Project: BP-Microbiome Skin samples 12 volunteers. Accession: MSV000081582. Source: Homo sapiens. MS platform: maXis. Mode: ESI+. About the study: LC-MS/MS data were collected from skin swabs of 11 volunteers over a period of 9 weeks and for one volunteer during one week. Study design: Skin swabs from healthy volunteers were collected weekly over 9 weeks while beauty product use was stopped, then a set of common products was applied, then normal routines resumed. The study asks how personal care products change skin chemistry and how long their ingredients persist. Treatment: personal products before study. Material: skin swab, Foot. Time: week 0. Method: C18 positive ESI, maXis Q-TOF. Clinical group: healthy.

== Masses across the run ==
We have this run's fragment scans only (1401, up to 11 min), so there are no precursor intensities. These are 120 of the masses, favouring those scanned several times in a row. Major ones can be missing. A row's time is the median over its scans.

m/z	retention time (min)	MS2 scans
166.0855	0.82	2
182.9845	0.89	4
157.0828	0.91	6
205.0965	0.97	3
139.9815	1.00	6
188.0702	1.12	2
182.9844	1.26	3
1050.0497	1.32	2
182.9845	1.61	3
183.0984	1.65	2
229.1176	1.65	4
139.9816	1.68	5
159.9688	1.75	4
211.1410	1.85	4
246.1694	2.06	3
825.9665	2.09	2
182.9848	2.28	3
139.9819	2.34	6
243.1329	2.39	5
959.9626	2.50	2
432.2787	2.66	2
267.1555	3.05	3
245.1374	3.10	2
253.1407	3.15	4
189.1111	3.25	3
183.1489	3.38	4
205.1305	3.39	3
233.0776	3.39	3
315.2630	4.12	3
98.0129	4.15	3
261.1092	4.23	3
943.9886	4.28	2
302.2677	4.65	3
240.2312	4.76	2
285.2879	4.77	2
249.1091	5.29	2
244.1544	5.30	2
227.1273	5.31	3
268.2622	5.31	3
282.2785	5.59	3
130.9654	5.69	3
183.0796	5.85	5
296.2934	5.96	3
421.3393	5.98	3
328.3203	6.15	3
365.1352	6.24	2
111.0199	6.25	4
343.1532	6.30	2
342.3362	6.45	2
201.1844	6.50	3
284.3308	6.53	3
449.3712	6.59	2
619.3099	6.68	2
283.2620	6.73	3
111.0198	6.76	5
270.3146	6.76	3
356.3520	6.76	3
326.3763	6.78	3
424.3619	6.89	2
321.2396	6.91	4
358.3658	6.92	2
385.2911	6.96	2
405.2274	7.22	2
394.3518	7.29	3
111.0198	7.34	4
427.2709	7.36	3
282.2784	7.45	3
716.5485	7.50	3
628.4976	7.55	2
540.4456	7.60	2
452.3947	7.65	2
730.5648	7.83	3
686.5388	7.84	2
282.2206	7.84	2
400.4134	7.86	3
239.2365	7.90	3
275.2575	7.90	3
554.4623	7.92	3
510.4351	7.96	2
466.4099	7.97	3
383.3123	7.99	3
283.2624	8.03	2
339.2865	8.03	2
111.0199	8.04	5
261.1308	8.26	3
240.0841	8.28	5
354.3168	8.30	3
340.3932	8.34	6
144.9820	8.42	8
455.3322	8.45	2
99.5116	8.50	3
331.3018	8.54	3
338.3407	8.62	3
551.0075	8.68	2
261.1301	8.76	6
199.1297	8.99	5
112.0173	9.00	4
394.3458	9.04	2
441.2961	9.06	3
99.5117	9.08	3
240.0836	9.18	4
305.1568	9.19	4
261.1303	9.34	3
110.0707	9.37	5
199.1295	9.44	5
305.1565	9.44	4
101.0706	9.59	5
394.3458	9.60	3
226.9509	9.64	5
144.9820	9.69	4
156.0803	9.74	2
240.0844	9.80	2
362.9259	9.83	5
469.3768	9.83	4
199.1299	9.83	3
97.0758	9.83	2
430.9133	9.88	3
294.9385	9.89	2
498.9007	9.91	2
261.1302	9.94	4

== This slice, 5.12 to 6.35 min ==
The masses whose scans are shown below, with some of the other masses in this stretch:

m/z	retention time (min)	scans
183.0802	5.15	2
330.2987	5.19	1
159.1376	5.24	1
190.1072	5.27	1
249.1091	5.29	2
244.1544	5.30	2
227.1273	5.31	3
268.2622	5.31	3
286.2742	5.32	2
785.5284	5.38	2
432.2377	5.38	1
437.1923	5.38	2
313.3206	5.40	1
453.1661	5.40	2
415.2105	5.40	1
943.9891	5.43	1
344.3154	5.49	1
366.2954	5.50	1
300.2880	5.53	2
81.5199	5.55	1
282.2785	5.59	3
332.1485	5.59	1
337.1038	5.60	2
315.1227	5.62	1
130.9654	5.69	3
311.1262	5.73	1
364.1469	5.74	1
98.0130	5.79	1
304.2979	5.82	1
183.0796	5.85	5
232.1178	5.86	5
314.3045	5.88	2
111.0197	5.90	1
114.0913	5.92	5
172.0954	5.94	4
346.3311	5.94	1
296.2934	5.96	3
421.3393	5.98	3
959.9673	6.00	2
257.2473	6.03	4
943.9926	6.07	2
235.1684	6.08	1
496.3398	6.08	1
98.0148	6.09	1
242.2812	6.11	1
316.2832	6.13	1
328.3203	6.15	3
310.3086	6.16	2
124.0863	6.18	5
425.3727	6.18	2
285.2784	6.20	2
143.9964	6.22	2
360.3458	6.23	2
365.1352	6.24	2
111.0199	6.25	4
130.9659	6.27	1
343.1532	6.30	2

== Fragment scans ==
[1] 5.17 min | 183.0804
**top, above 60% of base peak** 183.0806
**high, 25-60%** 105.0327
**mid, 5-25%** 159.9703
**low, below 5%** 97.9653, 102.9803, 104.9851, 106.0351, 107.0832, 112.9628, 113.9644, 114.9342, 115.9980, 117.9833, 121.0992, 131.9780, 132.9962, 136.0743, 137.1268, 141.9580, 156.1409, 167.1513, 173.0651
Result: Likely Benzophenone, O=C(c1ccccc1)c1ccccc1 (C13H10O, [M+H]+). Estimated probability 0.90. Likely class: Benzene and substituted derivatives.
Chance of each structure for C13H10O [M+H]+:
Benzophenone, O=C(c1ccccc1)c1ccccc1: 90%
other: 10%
Peaks:
105.0327: C7H5O+ benzoyl
183.0806: precursor

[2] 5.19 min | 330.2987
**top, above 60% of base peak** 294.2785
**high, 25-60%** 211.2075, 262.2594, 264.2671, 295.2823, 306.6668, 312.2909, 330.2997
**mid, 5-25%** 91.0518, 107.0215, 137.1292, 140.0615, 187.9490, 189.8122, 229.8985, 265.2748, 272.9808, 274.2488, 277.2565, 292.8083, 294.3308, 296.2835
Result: Ion formula probably C19H40NO3+. This scan alone may not settle the call.

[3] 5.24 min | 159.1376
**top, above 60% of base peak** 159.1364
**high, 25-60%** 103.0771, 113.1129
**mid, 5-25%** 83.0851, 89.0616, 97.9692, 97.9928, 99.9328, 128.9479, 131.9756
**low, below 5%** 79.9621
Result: Ion formula probably C9H19O2+. Much of the strong signal is not assigned to this ion.

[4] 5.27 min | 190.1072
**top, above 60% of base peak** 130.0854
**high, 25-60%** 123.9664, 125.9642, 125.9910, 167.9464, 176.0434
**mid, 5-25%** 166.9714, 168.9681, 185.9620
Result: Ion formula probably C8H16NO4+. This scan alone may not settle the call.

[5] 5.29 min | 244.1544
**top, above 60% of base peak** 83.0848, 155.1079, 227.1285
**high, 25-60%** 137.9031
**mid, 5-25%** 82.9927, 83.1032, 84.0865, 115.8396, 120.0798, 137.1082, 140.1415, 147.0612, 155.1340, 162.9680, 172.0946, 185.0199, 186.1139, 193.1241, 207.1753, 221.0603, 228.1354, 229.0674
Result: Ion formula probably C12H22NO4+.

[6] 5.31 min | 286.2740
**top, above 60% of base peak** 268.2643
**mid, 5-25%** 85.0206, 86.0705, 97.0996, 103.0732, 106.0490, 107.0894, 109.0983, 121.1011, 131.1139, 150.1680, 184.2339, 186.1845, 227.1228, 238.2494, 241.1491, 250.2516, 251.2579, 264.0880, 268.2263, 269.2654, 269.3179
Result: C17H36NO2+; most likely C17H35NO2 as [M+H]+. No structure assigned. Estimated probability 0.79.
Peaks:
121.1011: C9H13+
186.1845: C11H24NO+
250.2516: C17H32N+ (2 H2O lost)
268.2643: C17H34NO+ (H2O lost)

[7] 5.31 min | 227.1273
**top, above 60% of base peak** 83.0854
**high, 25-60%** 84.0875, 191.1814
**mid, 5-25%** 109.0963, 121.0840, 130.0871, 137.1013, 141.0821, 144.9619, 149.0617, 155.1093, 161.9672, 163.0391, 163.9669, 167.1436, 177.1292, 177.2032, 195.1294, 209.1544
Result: Ion formula probably C12H19O4+. This scan alone may not settle the call. Much of the strong signal is not assigned to this ion.

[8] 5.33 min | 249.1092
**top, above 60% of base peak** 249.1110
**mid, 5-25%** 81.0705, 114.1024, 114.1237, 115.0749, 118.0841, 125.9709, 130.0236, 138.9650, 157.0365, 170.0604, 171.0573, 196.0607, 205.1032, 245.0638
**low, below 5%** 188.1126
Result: Ion formula probably C12H18NaO4+. This ion alone may not settle the call.

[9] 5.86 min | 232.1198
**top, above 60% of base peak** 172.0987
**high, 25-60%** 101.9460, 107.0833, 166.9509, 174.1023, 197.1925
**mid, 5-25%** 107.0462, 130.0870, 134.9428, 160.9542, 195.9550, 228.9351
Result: Neutral losses: C2H4O2 to 172.0987. Low-mass fragments fit 130.0870 C6H12NO2+.

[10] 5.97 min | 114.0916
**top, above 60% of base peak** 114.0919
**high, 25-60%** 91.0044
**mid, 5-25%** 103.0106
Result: Ion formula probably C6H12NO+. This scan alone may not settle the call.

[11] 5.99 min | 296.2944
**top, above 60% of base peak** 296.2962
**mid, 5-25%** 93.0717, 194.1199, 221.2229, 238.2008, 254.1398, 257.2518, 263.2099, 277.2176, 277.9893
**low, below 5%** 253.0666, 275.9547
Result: Ion formula probably C19H38NO+. This scan alone may not settle the call.

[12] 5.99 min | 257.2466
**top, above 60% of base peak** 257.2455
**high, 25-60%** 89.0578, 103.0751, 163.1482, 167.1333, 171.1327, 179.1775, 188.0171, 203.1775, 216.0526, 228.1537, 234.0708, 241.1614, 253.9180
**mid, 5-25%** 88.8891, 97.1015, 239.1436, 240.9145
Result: Ion formula probably C16H33O2+. This scan alone may not settle the call. Much of the strong signal is not assigned to this ion.

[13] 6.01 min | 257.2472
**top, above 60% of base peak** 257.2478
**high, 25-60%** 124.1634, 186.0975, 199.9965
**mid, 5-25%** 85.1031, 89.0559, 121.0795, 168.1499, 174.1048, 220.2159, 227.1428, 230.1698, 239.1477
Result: Ion formula probably C16H33O2+. This scan alone may not settle the call. Much of the strong signal is not assigned to this ion.

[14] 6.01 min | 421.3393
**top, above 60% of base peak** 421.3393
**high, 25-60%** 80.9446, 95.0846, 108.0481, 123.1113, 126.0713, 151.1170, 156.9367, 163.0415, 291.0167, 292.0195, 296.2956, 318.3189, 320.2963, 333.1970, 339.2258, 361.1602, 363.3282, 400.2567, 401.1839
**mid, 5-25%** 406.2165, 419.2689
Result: Ion formula probably C23H46N2NaO3+. This scan alone may not settle the call. Much of the strong signal is not assigned to this ion.

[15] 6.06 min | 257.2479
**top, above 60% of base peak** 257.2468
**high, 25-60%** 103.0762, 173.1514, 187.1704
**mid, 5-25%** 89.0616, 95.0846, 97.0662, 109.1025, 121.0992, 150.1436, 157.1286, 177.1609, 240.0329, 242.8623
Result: Ion formula probably C16H33O2+.

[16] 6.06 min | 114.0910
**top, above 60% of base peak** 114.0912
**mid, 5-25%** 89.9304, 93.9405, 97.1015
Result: Ion formula probably C6H12NO+.

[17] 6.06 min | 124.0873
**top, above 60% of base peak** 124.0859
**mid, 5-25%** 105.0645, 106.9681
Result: The ion is C6H10N3+. This scan alone may not settle the call.

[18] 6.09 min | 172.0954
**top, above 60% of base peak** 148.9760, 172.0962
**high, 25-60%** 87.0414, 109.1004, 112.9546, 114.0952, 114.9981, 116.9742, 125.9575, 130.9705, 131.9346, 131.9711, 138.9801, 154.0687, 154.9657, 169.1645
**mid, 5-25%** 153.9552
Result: Ion formula probably C8H14NO3+. This scan alone may not settle the call. Much of the strong signal is not assigned to this ion.

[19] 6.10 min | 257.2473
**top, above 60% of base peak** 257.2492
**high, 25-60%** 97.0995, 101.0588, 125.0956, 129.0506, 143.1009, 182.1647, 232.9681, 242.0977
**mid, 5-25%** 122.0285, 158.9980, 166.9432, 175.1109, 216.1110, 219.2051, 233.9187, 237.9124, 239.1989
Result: Ion formula probably C16H33O2+. This scan alone may not settle the call.

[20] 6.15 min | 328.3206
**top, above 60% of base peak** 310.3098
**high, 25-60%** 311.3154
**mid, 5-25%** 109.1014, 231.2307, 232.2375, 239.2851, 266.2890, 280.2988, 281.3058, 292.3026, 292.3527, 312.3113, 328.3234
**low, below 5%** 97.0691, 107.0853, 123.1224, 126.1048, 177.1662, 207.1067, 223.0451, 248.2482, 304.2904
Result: C20H42NO2+; most likely C20H41NO2 as [M+H]+. No structure assigned. Estimated probability 0.82.
Peaks:
107.0853: C8H11+
109.1014: C8H13+
231.2307: C14H31O2+ (C6H11N lost)
280.2988: C19H38N+ (CH4O2 lost)
310.3098: C20H40NO+ (H2O lost)
328.3234: precursor

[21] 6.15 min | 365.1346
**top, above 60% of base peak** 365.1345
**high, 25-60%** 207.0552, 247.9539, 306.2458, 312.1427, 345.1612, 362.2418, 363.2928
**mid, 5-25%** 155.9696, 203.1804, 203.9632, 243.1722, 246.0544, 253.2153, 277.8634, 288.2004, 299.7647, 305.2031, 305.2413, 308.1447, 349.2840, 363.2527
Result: Ion formula probably C20H22NaO5+. This ion alone may not settle the call. Much of the strong signal is not assigned to this ion.

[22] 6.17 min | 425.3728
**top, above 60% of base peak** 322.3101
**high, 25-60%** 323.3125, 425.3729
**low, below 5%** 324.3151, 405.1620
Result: C25H49N2O3+; most likely C25H48N2O3 as [M+H]+. No structure assigned. This scan alone may not settle the call. Estimated probability 0.76.
Chance of each structure:
CCCCCCCCC=CCCCCCCCC(=O)NCCC[N+](C)(C)CC(=O)[O-] as [M+H]+: 14%
CCCCCCCCC=CCCCCCCCC(=O)NCCC[N+](C)(C)CC(=O)O as [M]+: 6%
other: 80%
Peaks:
322.3101: C21H40NO+
425.3729: precursor

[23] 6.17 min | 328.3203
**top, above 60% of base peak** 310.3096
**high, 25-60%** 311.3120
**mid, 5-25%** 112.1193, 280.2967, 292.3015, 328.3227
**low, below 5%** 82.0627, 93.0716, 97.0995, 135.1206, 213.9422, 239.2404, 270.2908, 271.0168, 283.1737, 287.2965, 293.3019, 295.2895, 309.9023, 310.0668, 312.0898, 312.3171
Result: C20H42NO2+; most likely C20H41NO2 as [M+H]+. No structure assigned. Estimated probability 0.76.
Peaks:
292.3015: C20H38N+ (2 H2O lost)
310.3096: C20H40NO+ (H2O lost)
328.3227: precursor

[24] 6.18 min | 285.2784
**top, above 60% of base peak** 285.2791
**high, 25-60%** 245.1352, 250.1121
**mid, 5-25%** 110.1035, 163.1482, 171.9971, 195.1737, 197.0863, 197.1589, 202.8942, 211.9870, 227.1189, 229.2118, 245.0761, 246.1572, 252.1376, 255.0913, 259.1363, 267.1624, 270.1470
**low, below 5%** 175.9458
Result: Ion formula probably C18H37O2+. This scan alone may not settle the call. Much of the strong signal is not assigned to this ion.

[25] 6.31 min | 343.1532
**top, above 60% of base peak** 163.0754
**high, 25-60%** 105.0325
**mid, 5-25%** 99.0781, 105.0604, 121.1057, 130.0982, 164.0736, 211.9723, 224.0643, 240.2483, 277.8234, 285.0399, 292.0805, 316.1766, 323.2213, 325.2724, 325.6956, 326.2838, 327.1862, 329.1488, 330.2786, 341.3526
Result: Likely Di(propylene glycol) dibenzoate, CC(COCC(C)OC(=O)c1ccccc1)OC(=O)c1ccccc1 or a close isomer (C20H22O5, [M+H]+). Much of the strong signal is not assigned to this ion.

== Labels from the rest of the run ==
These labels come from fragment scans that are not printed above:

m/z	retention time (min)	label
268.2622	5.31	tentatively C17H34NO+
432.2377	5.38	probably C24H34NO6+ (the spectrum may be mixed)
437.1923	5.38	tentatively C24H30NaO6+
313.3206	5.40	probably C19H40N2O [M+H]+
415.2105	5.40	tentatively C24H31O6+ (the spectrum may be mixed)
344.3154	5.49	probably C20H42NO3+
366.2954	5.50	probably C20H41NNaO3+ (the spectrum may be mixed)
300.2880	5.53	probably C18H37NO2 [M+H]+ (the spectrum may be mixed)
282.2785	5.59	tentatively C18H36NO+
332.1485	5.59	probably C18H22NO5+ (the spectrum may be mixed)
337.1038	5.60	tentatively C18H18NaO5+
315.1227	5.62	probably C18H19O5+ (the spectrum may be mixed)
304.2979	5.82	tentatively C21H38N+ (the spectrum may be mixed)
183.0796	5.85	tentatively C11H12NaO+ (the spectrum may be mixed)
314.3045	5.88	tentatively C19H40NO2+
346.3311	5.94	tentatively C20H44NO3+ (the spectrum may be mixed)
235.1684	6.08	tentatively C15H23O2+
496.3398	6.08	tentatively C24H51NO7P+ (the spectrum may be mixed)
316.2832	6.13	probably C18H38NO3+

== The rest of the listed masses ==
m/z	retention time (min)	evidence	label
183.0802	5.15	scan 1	likely Benzophenone, C13H10O [M+H]+, usually a lab contaminant
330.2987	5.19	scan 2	tentatively C19H40NO3+
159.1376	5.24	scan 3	tentatively C9H19O2+ (the spectrum may be mixed)
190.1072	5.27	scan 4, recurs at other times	tentatively C8H16NO4+ (perhaps background, or a peak's tail)
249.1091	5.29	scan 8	tentatively C12H18NaO4+
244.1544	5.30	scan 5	tentatively C12H22NO4+
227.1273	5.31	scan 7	tentatively C12H19O4+ (the spectrum may be mixed)
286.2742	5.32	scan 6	probably C17H35NO2 [M+H]+
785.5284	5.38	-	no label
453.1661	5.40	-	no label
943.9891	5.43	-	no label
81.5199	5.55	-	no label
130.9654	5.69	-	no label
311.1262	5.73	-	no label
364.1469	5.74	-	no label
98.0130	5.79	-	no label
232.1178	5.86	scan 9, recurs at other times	no label (perhaps background, or a peak's tail)
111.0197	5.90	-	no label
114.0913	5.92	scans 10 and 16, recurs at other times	tentatively C6H12NO+ (perhaps background, or a peak's tail)
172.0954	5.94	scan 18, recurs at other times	tentatively C8H14NO3+ (the spectrum may be mixed) (perhaps background, or a peak's tail)
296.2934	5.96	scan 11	tentatively C19H38NO+
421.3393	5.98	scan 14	tentatively C23H46N2NaO3+ (the spectrum may be mixed)
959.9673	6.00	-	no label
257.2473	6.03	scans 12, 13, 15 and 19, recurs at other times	tentatively C16H33O2+ (the spectrum may be mixed) (perhaps background, or a peak's tail)
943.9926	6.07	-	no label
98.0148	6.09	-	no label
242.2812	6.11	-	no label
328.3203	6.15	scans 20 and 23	probably C20H41NO2 [M+H]+
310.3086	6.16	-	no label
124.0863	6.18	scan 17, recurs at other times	probably C6H10N3+ (perhaps background, or a peak's tail)
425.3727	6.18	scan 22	probably C25H48N2O3 [M+H]+
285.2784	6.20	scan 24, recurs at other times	tentatively C18H37O2+ (the spectrum may be mixed) (perhaps background, or a peak's tail)
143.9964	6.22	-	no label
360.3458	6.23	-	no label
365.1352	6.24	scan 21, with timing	probably [M+Na]+ of the molecule that gives 343.1532 (likely Di(propylene glycol) dibenzoate or an isomer), usually a lab contaminant
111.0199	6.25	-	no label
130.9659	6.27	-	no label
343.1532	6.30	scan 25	likely Di(propylene glycol) dibenzoate or an isomer, C20H22O5 [M+H]+ (the spectrum may be mixed), usually a lab contaminant

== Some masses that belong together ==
- At 6.30 min, 2 masses probably come from one molecule, likely Di(propylene glycol) dibenzoate or an isomer (C20H22O5), usually a lab contaminant: 343.1532 [M+H]+ and 365.1352 [M+Na]+.